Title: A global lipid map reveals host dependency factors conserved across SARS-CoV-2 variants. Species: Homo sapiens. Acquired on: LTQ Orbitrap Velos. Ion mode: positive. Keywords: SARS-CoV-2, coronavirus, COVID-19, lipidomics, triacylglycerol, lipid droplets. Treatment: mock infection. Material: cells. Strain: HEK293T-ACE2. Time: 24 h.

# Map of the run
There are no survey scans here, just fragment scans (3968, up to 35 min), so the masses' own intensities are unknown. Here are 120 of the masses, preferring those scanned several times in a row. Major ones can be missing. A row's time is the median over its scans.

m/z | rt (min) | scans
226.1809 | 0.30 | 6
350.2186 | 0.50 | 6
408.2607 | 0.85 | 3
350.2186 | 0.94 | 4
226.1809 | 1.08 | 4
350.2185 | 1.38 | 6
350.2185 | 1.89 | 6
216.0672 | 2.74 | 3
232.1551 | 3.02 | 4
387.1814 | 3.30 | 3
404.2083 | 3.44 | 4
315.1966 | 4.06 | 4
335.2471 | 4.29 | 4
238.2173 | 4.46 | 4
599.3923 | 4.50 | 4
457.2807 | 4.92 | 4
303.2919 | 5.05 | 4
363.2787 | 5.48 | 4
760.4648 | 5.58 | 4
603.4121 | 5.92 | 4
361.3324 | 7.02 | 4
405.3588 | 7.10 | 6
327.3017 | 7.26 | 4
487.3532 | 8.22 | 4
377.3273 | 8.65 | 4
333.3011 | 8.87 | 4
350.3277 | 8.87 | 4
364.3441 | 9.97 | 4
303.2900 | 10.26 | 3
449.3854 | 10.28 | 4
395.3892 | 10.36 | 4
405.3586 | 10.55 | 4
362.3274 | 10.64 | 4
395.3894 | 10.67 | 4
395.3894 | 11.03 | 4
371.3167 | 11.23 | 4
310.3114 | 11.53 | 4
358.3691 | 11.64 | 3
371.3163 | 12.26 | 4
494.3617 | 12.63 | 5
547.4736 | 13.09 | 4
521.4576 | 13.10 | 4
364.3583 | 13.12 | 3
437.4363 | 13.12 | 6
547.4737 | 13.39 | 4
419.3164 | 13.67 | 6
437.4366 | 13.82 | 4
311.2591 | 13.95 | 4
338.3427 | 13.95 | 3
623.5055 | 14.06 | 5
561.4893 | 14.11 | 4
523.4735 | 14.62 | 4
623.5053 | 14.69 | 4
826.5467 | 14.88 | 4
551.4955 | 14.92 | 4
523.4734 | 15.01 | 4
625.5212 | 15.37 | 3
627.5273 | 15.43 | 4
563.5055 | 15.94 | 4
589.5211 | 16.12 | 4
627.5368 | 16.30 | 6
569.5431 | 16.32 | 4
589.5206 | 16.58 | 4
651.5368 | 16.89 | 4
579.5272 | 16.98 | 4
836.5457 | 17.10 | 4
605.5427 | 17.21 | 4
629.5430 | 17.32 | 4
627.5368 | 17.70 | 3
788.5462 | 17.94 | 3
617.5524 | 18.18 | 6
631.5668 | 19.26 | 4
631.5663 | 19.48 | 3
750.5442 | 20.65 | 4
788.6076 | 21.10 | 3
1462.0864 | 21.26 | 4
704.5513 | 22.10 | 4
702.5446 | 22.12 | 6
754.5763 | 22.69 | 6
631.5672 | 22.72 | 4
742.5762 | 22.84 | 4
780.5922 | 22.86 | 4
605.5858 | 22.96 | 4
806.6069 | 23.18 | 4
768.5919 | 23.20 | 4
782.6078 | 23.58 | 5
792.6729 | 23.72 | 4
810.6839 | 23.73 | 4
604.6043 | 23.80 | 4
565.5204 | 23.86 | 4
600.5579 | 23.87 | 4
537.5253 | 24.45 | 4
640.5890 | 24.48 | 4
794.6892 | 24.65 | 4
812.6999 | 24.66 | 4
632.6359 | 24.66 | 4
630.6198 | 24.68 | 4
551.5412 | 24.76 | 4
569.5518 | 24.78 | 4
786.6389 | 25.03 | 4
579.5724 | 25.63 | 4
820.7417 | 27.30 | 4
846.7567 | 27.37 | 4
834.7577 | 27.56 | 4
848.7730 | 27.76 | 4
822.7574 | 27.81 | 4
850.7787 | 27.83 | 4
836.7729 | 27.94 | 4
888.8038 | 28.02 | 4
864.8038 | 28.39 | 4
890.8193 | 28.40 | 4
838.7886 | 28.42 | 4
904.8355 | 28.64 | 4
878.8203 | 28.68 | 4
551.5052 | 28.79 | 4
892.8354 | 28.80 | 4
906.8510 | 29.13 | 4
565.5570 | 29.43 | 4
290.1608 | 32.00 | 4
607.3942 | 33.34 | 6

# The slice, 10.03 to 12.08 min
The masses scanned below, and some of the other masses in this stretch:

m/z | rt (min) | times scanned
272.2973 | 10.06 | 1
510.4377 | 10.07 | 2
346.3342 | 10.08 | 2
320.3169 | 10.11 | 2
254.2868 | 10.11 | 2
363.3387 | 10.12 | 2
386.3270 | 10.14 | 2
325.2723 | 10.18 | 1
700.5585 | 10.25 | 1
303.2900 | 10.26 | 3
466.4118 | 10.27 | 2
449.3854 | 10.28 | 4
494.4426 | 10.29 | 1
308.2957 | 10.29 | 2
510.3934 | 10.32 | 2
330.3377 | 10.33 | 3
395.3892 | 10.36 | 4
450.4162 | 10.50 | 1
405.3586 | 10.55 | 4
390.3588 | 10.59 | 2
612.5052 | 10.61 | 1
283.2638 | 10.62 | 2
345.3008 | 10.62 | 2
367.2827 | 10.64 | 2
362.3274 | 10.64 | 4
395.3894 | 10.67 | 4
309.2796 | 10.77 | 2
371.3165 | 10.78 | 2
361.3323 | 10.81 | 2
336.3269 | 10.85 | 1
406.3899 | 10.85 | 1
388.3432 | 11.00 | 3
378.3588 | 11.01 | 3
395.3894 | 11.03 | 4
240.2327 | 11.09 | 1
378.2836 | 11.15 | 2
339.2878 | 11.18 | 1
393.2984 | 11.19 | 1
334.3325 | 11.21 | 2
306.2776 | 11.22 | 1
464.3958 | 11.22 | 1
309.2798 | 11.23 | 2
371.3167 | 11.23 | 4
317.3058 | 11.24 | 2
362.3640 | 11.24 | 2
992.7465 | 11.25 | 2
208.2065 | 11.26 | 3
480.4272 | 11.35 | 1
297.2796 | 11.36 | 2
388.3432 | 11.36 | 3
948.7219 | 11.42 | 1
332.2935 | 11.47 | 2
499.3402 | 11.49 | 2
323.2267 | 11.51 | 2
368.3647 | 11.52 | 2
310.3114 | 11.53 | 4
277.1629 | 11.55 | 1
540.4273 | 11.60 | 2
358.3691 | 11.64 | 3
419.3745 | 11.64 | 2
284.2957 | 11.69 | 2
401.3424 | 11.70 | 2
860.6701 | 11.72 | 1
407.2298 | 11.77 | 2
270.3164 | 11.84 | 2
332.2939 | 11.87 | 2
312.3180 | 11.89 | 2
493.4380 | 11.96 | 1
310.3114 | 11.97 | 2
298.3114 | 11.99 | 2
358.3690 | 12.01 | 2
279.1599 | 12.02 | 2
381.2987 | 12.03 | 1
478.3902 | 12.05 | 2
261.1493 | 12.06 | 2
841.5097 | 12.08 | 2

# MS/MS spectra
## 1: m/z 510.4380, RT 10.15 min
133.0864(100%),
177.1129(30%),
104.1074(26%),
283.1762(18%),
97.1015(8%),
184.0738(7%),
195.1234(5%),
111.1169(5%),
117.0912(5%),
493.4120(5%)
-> Ion formula C27H60NO7+; adduct and structure open. Confidence 1.00.
Peaks:
- 97.1015 C7H13+
- 111.1169 C8H15+
- 117.0912 C6H13O2+
- 195.1234 C8H19O5+
- 283.1762 C12H27O7+
- 493.4120 C27H57O7+ (NH3 lost)

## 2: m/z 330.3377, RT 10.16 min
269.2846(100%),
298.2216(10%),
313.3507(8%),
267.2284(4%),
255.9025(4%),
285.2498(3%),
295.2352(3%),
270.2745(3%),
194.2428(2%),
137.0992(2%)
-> Ion formula C20H44NO2+; adduct and structure open. Confidence 0.94.
Candidates for C20H40O2 [M+NH4]+, with the chance of each:
- 36% eicosanoate, CCCCCCCCCCCCCCCCCCCC(=O)O
- 4% ethyl stearate, CCCCCCCCCCCCCCCCCC(=O)OCC
- 4% 3,7,11,15-tetramethylhexadec-2-ene-1,4-diol, CC(=CCO)C(O)CCC(C)CCCC(C)CCCC(C)C
- 56% something else
Peaks:
- 269.2846 C18H37O+ (C2H7NO lost)

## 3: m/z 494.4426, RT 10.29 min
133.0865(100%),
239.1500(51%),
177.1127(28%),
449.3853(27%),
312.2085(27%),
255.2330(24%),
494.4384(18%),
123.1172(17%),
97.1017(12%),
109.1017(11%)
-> Best ion formula, uncertain: C27H60NO6+. Confidence 0.58.
Peaks:
- 97.1017 C7H13+
- 109.1017 C8H13+
- 123.1172 C9H15+
- 239.1500 C10H23O6+
- 255.2330 C16H31O2+
- 449.3853 C25H53O6+ (C2H7N lost)
- 494.4384 C27H60NO6+ precursor

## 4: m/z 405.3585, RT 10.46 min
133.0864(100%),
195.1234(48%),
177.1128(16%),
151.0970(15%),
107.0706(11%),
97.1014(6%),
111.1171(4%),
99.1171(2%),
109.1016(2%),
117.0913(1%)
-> Ion formula C23H49O5+; adduct and structure open. Confidence 0.99. Likely class: Organooxygen compounds.
Peaks:
- 97.1014 C7H13+
- 107.0706 C4H11O3+
- 151.0970 C6H15O4+
- 195.1234 C8H19O5+

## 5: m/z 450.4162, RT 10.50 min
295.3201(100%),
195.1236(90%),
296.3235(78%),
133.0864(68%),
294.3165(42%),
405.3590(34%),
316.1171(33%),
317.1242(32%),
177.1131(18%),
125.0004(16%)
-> Best ion formula, uncertain: C25H56NO5+.

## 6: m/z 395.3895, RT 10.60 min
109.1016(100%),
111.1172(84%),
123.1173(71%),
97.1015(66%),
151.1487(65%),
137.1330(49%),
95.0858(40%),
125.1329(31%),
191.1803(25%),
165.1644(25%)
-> Likely formula C26H50O2 ([M+H]+, ion C26H51O2+). Confidence 0.81.
Peaks:
- 95.0858 C7H11+
- 97.1015 C7H13+
- 109.1016 C8H13+
- 111.1172 C8H15+
- 123.1173 C9H15+
- 125.1329 C9H17+
- 137.1330 C10H17+
- 151.1487 C11H19+
- 165.1644 C12H21+
- 191.1803 C14H23+

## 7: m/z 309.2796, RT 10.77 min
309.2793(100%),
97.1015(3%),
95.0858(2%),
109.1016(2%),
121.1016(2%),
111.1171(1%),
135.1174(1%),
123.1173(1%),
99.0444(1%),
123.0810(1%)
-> Ion formula C20H37O2+; adduct and structure open. Confidence 1.00.
Peaks:
- 95.0858 C7H11+
- 97.1015 C7H13+
- 99.0444 C5H7O2+
- 109.1016 C8H13+
- 111.1171 C8H15+
- 121.1016 C9H13+
- 123.0810 C8H11O+
- 123.1173 C9H15+
- 135.1174 C10H15+
- 309.2793 C20H37O2+ precursor

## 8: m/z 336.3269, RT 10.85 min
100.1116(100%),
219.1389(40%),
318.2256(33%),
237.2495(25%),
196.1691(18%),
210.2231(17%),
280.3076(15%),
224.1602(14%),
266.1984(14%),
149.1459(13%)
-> Best ion formula, uncertain: C22H42NO+. Much of the strong signal is not assigned to this ion.

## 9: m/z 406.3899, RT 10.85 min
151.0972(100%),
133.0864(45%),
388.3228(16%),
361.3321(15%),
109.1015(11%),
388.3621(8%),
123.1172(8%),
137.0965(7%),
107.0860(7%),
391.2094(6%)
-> Best ion formula, uncertain: C23H52NO4+. Confidence 0.61.
Candidates for C23H48O4 [M+NH4]+, with the chance of each:
- 39% 2-[2-(2-heptadecoxyethoxy)ethoxy]ethanol, CCCCCCCCCCCCCCCCCOCCOCCOCCO
- 61% something else
Peaks:
- 107.0860 C8H11+
- 109.1015 C8H13+
- 123.1172 C9H15+
- 137.0965 C9H13O+
- 151.0972 C6H15O4+
- 361.3321 C21H45O4+ (C2H7N lost)

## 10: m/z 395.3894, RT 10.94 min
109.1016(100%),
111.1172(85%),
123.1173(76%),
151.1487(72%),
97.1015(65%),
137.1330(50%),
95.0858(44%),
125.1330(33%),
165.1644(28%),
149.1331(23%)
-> Likely formula C26H50O2 ([M+H]+, ion C26H51O2+). Confidence 0.81.
Peaks:
- 95.0858 C7H11+
- 97.1015 C7H13+
- 109.1016 C8H13+
- 111.1172 C8H15+
- 123.1173 C9H15+
- 125.1330 C9H17+
- 137.1330 C10H17+
- 149.1331 C11H17+
- 151.1487 C11H19+
- 165.1644 C12H21+

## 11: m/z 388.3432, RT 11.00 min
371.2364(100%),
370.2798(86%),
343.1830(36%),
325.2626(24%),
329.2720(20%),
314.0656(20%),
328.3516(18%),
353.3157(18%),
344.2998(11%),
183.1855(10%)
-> Best ion formula, uncertain: C22H46NO4+. A better scan would help confirm this. Much of the strong signal is not assigned to this ion.

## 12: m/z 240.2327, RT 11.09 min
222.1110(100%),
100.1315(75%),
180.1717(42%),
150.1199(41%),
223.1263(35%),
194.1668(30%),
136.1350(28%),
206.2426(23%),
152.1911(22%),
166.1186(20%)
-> Best ion formula, uncertain: C15H30NO+. Much of the strong signal is not assigned to this ion.

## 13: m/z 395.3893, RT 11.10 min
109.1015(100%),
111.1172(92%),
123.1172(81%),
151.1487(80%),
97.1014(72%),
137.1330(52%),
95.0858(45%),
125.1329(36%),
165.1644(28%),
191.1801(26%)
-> Likely formula C26H50O2 ([M+H]+, ion C26H51O2+). Confidence 0.81.
Peaks:
- 95.0858 C7H11+
- 97.1014 C7H13+
- 109.1015 C8H13+
- 111.1172 C8H15+
- 123.1172 C9H15+
- 125.1329 C9H17+
- 137.1330 C10H17+
- 151.1487 C11H19+
- 165.1644 C12H21+
- 191.1801 C14H23+

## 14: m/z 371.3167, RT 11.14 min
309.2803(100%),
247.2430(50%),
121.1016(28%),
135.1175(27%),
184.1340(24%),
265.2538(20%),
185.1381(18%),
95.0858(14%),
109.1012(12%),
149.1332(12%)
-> Likely formula C22H42O4 ([M+H]+, ion C22H43O4+). Confidence 0.97. Likely class: Fatty Acyls.
Candidates for C22H42O4 [M+H]+, with the chance of each:
- 48% 2-(2-hydroxyethoxy)ethyl (Z)-octadec-9-enoate, CCCCCCCCC=CCCCCCCCC(=O)OCCOCCO
- 52% something else
Peaks:
- 95.0858 C7H11+
- 109.1012 C8H13+
- 121.1016 C9H13+
- 135.1175 C10H15+
- 149.1332 C11H17+
- 265.2538 C18H33O+
- 309.2803 C20H37O2+ (C2H6O2 lost)

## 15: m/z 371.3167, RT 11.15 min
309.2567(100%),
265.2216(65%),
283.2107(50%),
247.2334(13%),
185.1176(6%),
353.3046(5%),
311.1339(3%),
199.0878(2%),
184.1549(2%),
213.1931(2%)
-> Ion formula C22H43O4+; adduct and structure open. A better scan would help confirm this. Much of the strong signal is not assigned to this ion.

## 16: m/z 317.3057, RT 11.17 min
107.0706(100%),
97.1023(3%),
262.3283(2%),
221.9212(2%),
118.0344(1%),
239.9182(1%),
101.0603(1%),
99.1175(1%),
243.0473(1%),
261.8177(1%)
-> Ion formula C19H41O3+; adduct and structure open. Confidence 0.99.
Peaks:
- 107.0706 C4H11O3+

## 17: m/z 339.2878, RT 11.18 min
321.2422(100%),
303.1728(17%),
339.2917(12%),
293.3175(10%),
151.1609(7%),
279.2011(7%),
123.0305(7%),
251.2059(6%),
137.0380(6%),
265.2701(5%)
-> Ion formula C19H40NaO3+; adduct and structure open. Another ion of the same compound would help confirm this. Much of the strong signal is not assigned to this ion.

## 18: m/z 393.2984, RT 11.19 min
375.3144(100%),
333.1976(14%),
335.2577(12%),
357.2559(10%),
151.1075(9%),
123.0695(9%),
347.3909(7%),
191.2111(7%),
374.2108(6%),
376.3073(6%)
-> Comes out with scan 14, and the two masses fit one molecule, C22H42O4, as [M+H]+ there and [M+Na]+ here. That would make the ion C22H42NaO4+.

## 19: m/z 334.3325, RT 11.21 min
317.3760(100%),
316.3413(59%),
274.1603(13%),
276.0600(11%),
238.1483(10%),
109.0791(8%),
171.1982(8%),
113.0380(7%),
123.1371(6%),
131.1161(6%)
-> Best ion formula, uncertain: C19H44NO3+. Another ion of the same compound would help confirm this. Much of the strong signal is not assigned to this ion.

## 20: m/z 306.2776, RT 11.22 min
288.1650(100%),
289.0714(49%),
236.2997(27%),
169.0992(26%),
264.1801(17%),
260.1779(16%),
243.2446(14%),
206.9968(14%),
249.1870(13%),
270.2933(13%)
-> Ion formula C18H37NNaO+; adduct and structure open. Another ion of the same compound would help confirm this. Much of the strong signal is not assigned to this ion.

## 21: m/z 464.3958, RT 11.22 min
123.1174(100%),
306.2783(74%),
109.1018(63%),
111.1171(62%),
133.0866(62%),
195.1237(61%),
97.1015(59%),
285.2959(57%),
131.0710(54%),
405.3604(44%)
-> Likely formula C25H50O6 ([M+NH4]+, ion C25H54NO6+). Confidence 0.76.
Peaks:
- 97.1015 C7H13+
- 109.1018 C8H13+
- 111.1171 C8H15+
- 123.1174 C9H15+
- 131.0710 C6H11O3+
- 195.1237 C8H19O5+
- 405.3604 C23H49O5+ (C2H5NO lost)

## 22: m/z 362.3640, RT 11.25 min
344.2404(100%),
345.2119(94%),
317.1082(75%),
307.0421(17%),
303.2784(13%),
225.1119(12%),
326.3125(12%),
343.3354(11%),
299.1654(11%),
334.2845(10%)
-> Best ion formula, uncertain: C21H48NO3+. Another ion of the same compound would help confirm this. Much of the strong signal is not assigned to this ion.

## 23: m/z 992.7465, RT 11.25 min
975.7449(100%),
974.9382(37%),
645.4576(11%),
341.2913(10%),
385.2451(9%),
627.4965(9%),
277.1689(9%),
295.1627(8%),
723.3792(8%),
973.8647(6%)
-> Best ion formula, uncertain: C50H106NO17+. A better scan would help confirm this.

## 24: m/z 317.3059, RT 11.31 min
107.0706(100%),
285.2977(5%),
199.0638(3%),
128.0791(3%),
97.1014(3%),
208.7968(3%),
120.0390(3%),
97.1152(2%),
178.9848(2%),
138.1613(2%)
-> Best ion formula, uncertain: C19H41O3+. A better scan would help confirm this. Confidence 0.73.
Peaks:
- 107.0706 C4H11O3+

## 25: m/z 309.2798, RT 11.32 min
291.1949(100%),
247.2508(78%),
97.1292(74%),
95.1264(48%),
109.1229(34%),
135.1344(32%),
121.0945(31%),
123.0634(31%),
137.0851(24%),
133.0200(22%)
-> Best ion formula, uncertain: C20H37O2+. Much of the strong signal is not assigned to this ion.

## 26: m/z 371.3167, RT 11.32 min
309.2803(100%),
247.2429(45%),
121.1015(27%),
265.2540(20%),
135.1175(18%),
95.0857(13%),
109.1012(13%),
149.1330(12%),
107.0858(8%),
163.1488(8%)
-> Likely formula C22H42O4 ([M+H]+, ion C22H43O4+). Confidence 0.97. Likely class: Fatty Acyls.
Candidates for C22H42O4 [M+H]+, with the chance of each:
- 48% 2-(2-hydroxyethoxy)ethyl (Z)-octadec-9-enoate, CCCCCCCCC=CCCCCCCCC(=O)OCCOCCO
- 52% something else
Peaks:
- 95.0857 C7H11+
- 107.0858 C8H11+
- 109.1012 C8H13+
- 121.1015 C9H13+
- 135.1175 C10H15+
- 149.1330 C11H17+
- 163.1488 C12H19+
- 265.2540 C18H33O+
- 309.2803 C20H37O2+ (C2H6O2 lost)

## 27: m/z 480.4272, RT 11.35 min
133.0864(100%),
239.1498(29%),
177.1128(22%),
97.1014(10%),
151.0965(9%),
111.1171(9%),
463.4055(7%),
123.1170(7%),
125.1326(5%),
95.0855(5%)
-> [M+NH4]+ of C26H54O6; a weak lead is 2-[2-[2-[2-(2-hexadecoxyethoxy)ethoxy]ethoxy]ethoxy]ethanol, CCCCCCCCCCCCCCCCOCCOCCOCCOCCOCCO or something close to it. Confidence 0.50. Likely class: Organooxygen compounds.
Peaks:
- 95.0855 C7H11+
- 97.1014 C7H13+
- 111.1171 C8H15+
- 123.1170 C9H15+
- 125.1326 C9H17+
- 151.0965 C6H15O4+
- 239.1498 C10H23O6+

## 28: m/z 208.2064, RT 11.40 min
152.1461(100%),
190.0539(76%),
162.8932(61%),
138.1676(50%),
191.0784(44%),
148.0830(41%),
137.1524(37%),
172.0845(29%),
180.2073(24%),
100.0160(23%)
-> Best ion formula, uncertain: C14H26N+. A better scan would help confirm this. Much of the strong signal is not assigned to this ion.

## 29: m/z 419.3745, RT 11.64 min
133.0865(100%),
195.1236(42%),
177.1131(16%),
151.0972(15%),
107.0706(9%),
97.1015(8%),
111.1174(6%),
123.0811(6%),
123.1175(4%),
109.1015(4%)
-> Likely formula C24H50O5 ([M+H]+, ion C24H51O5+). Confidence 0.97. Likely class: Organooxygen compounds.
Candidates for C24H50O5 [M+H]+, with the chance of each:
- 46% 2-[2-[2-(2-hexadecoxyethoxy)ethoxy]ethoxy]ethanol, CCCCCCCCCCCCCCCCOCCOCCOCCOCCO
- 54% something else
Peaks:
- 97.1015 C7H13+
- 107.0706 C4H11O3+
- 111.1174 C8H15+
- 123.0811 C8H11O+
- 151.0972 C6H15O4+
- 195.1236 C8H19O5+

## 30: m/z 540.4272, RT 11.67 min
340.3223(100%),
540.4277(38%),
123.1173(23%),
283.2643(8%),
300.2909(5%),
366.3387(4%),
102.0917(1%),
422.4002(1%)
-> Ion formula C31H58NO6+; adduct and structure open. Confidence 0.99. Likely class: Fatty Acyls.
Peaks:
- 123.1173 C9H15+
- 283.2643 C18H35O2+
- 300.2909 C18H38NO2+
- 340.3223 C21H42NO2+
- 366.3387 C23H44NO2+
- 540.4277 C31H58NO6+ precursor

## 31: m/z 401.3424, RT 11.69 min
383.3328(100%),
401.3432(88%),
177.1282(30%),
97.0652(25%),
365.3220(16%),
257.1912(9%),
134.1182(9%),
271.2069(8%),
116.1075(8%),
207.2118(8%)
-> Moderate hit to 7-alpha-hydroxy-4-cholesten-3-one, CC(C)CCCC(C)C1CCC2C3C(O)CC4=CC(=O)CCC4(C)C3CCC12C; C27H44O2 as [M+H]+. The formula is firmer than the structure. Alternative with the same formula: 7alpha-Hydroxy-4-cholesten-3-one (CC(C)CCCC(C)C1CCC2C3C(O)C=C4CC(=O)CCC4(C)C3CCC12C). Belongs to Steroids and steroid derivatives.
Peaks:
- 97.0652 C6H9O+
- 177.1282 C12H17O+
- 207.2118 C15H27+
- 257.1912 C18H25O+
- 271.2069 C19H27O+
- 365.3220 C27H41+ (2 H2O lost)
- 383.3328 C27H43O+ (H2O lost)
- 401.3432 C27H45O2+ precursor

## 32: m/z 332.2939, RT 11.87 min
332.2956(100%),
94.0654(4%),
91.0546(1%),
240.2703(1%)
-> Likely formula C22H37NO ([M+H]+, ion C22H38NO+). Confidence 0.96. Likely class: Benzene and substituted derivatives.
Candidates for C22H37NO [M+H]+, with the chance of each:
- 48% N-phenylhexadecanamide, CCCCCCCCCCCCCCCC(=O)Nc1ccccc1
- 52% something else
Peaks:
- 91.0546 C7H7+
- 94.0654 C6H8N+
- 240.2703 C16H34N+ (C6H4O lost)
- 332.2956 C22H38NO+ precursor

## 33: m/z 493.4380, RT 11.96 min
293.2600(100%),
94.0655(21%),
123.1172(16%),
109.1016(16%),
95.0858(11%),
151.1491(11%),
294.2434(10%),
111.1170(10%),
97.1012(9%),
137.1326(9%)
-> Ranked ion formulas (unconfirmed): C30H57N2O3+ 0.65. The first would be C30H56N2O3 as [M+H]+. Under C30H57N2O3+: fragment formulas: 294.2434 C18H32NO2+, 293.2600 C18H33N2O+, 151.1491 C11H19+, 137.1326 C10H17+, 123.1172 C9H15+, 111.1170 C8H15+, 109.1016 C8H13+, 97.1012 C7H13+, 95.0858 C7H11+, 94.0655 C6H8N+. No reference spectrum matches.

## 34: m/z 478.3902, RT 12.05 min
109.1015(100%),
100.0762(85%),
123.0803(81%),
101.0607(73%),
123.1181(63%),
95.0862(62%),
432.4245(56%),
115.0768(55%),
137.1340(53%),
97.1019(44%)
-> Ion formula C29H52NO4+; adduct and structure open. Confidence 0.96.
Peaks:
- 95.0862 C7H11+
- 97.1019 C7H13+
- 101.0607 C5H9O2+
- 109.1015 C8H13+
- 123.0803 C8H11O+
- 123.1181 C9H15+

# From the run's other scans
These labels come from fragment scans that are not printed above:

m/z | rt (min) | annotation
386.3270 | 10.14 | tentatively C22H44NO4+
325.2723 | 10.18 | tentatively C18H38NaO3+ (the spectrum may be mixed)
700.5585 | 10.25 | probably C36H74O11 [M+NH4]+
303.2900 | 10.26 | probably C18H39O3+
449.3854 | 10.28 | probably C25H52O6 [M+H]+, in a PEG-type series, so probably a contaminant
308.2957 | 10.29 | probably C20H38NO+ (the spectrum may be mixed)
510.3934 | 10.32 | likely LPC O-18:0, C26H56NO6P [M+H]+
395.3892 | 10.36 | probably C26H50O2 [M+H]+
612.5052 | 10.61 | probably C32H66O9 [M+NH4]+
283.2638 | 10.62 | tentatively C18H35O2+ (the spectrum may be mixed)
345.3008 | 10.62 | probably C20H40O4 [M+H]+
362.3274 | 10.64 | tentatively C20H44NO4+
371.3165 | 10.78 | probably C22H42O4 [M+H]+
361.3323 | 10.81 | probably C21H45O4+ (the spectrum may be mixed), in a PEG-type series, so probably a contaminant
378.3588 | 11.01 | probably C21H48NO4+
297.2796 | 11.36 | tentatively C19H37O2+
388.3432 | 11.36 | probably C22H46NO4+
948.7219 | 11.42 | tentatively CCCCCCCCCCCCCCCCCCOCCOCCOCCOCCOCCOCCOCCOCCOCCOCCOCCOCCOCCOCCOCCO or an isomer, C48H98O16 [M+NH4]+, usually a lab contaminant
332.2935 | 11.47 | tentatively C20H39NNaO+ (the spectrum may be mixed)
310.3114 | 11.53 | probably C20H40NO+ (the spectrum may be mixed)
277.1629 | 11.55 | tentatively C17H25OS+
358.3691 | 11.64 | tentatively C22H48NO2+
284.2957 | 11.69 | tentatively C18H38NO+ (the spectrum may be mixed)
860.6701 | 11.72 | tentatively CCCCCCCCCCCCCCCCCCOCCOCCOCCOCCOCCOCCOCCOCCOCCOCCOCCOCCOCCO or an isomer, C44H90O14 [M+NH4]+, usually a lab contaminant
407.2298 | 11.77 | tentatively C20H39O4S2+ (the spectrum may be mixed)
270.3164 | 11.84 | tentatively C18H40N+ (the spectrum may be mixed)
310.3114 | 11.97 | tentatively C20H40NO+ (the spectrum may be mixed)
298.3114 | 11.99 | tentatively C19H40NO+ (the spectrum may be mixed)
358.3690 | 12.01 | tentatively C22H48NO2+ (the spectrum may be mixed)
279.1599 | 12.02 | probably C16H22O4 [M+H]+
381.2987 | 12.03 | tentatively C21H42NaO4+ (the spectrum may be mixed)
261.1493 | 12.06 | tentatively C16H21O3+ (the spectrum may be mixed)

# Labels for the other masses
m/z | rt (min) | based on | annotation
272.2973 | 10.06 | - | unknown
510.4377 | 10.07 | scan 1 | C27H60NO7+
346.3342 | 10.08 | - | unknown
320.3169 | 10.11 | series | likely an ethoxylated polymer, in a series 44.026 Da apart in neutral mass
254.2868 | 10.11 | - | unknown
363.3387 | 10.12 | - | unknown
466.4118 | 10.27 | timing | probably [M+NH4]+ of the molecule that gives 449.3854 (C25H52O6), in a PEG-type series, so probably a contaminant
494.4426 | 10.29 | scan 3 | tentatively C27H60NO6+
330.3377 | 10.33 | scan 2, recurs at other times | C20H44NO2+ (perhaps background, or a peak's tail)
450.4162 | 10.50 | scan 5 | tentatively C25H56NO5+
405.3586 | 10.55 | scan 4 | C23H49O5+, in a PEG-type series, so probably a contaminant
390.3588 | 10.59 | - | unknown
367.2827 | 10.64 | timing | probably [M+Na]+ of the molecule that gives 345.3008 (C20H40O4)
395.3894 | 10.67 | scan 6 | probably C26H50O2 [M+H]+
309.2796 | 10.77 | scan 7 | C20H37O2+
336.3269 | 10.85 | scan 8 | tentatively C22H42NO+ (the spectrum may be mixed)
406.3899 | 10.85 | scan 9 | tentatively C23H52NO4+
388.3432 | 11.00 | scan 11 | tentatively C22H46NO4+ (the spectrum may be mixed)
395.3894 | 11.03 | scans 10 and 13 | probably C26H50O2 [M+H]+
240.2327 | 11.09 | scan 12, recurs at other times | tentatively C15H30NO+ (the spectrum may be mixed) (perhaps background, or a peak's tail)
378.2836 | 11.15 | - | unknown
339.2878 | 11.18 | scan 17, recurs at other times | probably C19H40NaO3+ (the spectrum may be mixed) (perhaps background, or a peak's tail)
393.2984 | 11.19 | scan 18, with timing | probably [M+Na]+ of the molecule that gives 371.3167 (C22H42O4)
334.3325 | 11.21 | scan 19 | tentatively C19H44NO3+ (the spectrum may be mixed)
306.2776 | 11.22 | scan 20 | probably C18H37NNaO+ (the spectrum may be mixed)
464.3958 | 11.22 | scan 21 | probably C25H50O6 [M+NH4]+
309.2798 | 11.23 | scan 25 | tentatively C20H37O2+ (the spectrum may be mixed)
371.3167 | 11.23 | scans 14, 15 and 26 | probably C22H42O4 [M+H]+
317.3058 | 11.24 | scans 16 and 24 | C19H41O3+, in a PEG-type series, so probably a contaminant
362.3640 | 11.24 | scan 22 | tentatively C21H48NO3+ (the spectrum may be mixed)
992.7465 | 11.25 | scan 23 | tentatively C50H106NO17+
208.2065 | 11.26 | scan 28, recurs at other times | tentatively C14H26N+ (the spectrum may be mixed) (perhaps background, or a peak's tail)
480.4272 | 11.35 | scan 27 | tentatively 2-[2-[2-[2-(2-hexadecoxyethoxy)ethoxy]ethoxy]ethoxy]ethanol or an isomer, C26H54O6 [M+NH4]+, usually a lab contaminant
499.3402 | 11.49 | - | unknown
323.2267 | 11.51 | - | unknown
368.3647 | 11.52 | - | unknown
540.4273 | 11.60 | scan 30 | C31H58NO6+
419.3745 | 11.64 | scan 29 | probably C24H50O5 [M+H]+
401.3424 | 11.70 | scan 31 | tentatively 7-alpha-hydroxy-4-cholesten-3-one or an isomer, C27H44O2 [M+H]+
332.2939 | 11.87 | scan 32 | probably C22H37NO [M+H]+
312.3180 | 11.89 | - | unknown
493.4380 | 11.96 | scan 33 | unknown
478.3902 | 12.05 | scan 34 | C29H52NO4+
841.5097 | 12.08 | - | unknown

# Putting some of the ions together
- At 10.28 min, 2 masses probably come from one molecule, C25H52O6, in a PEG-type series, so probably a contaminant: 449.3854 [M+H]+ and 466.4118 [M+NH4]+.
- At 10.62 min, 2 masses probably come from one molecule, C20H40O4: 345.3008 [M+H]+ and 367.2827 [M+Na]+.
- At 11.23 min, 2 masses probably come from one molecule, C22H42O4: 371.3167 [M+H]+ and 393.2984 [M+Na]+.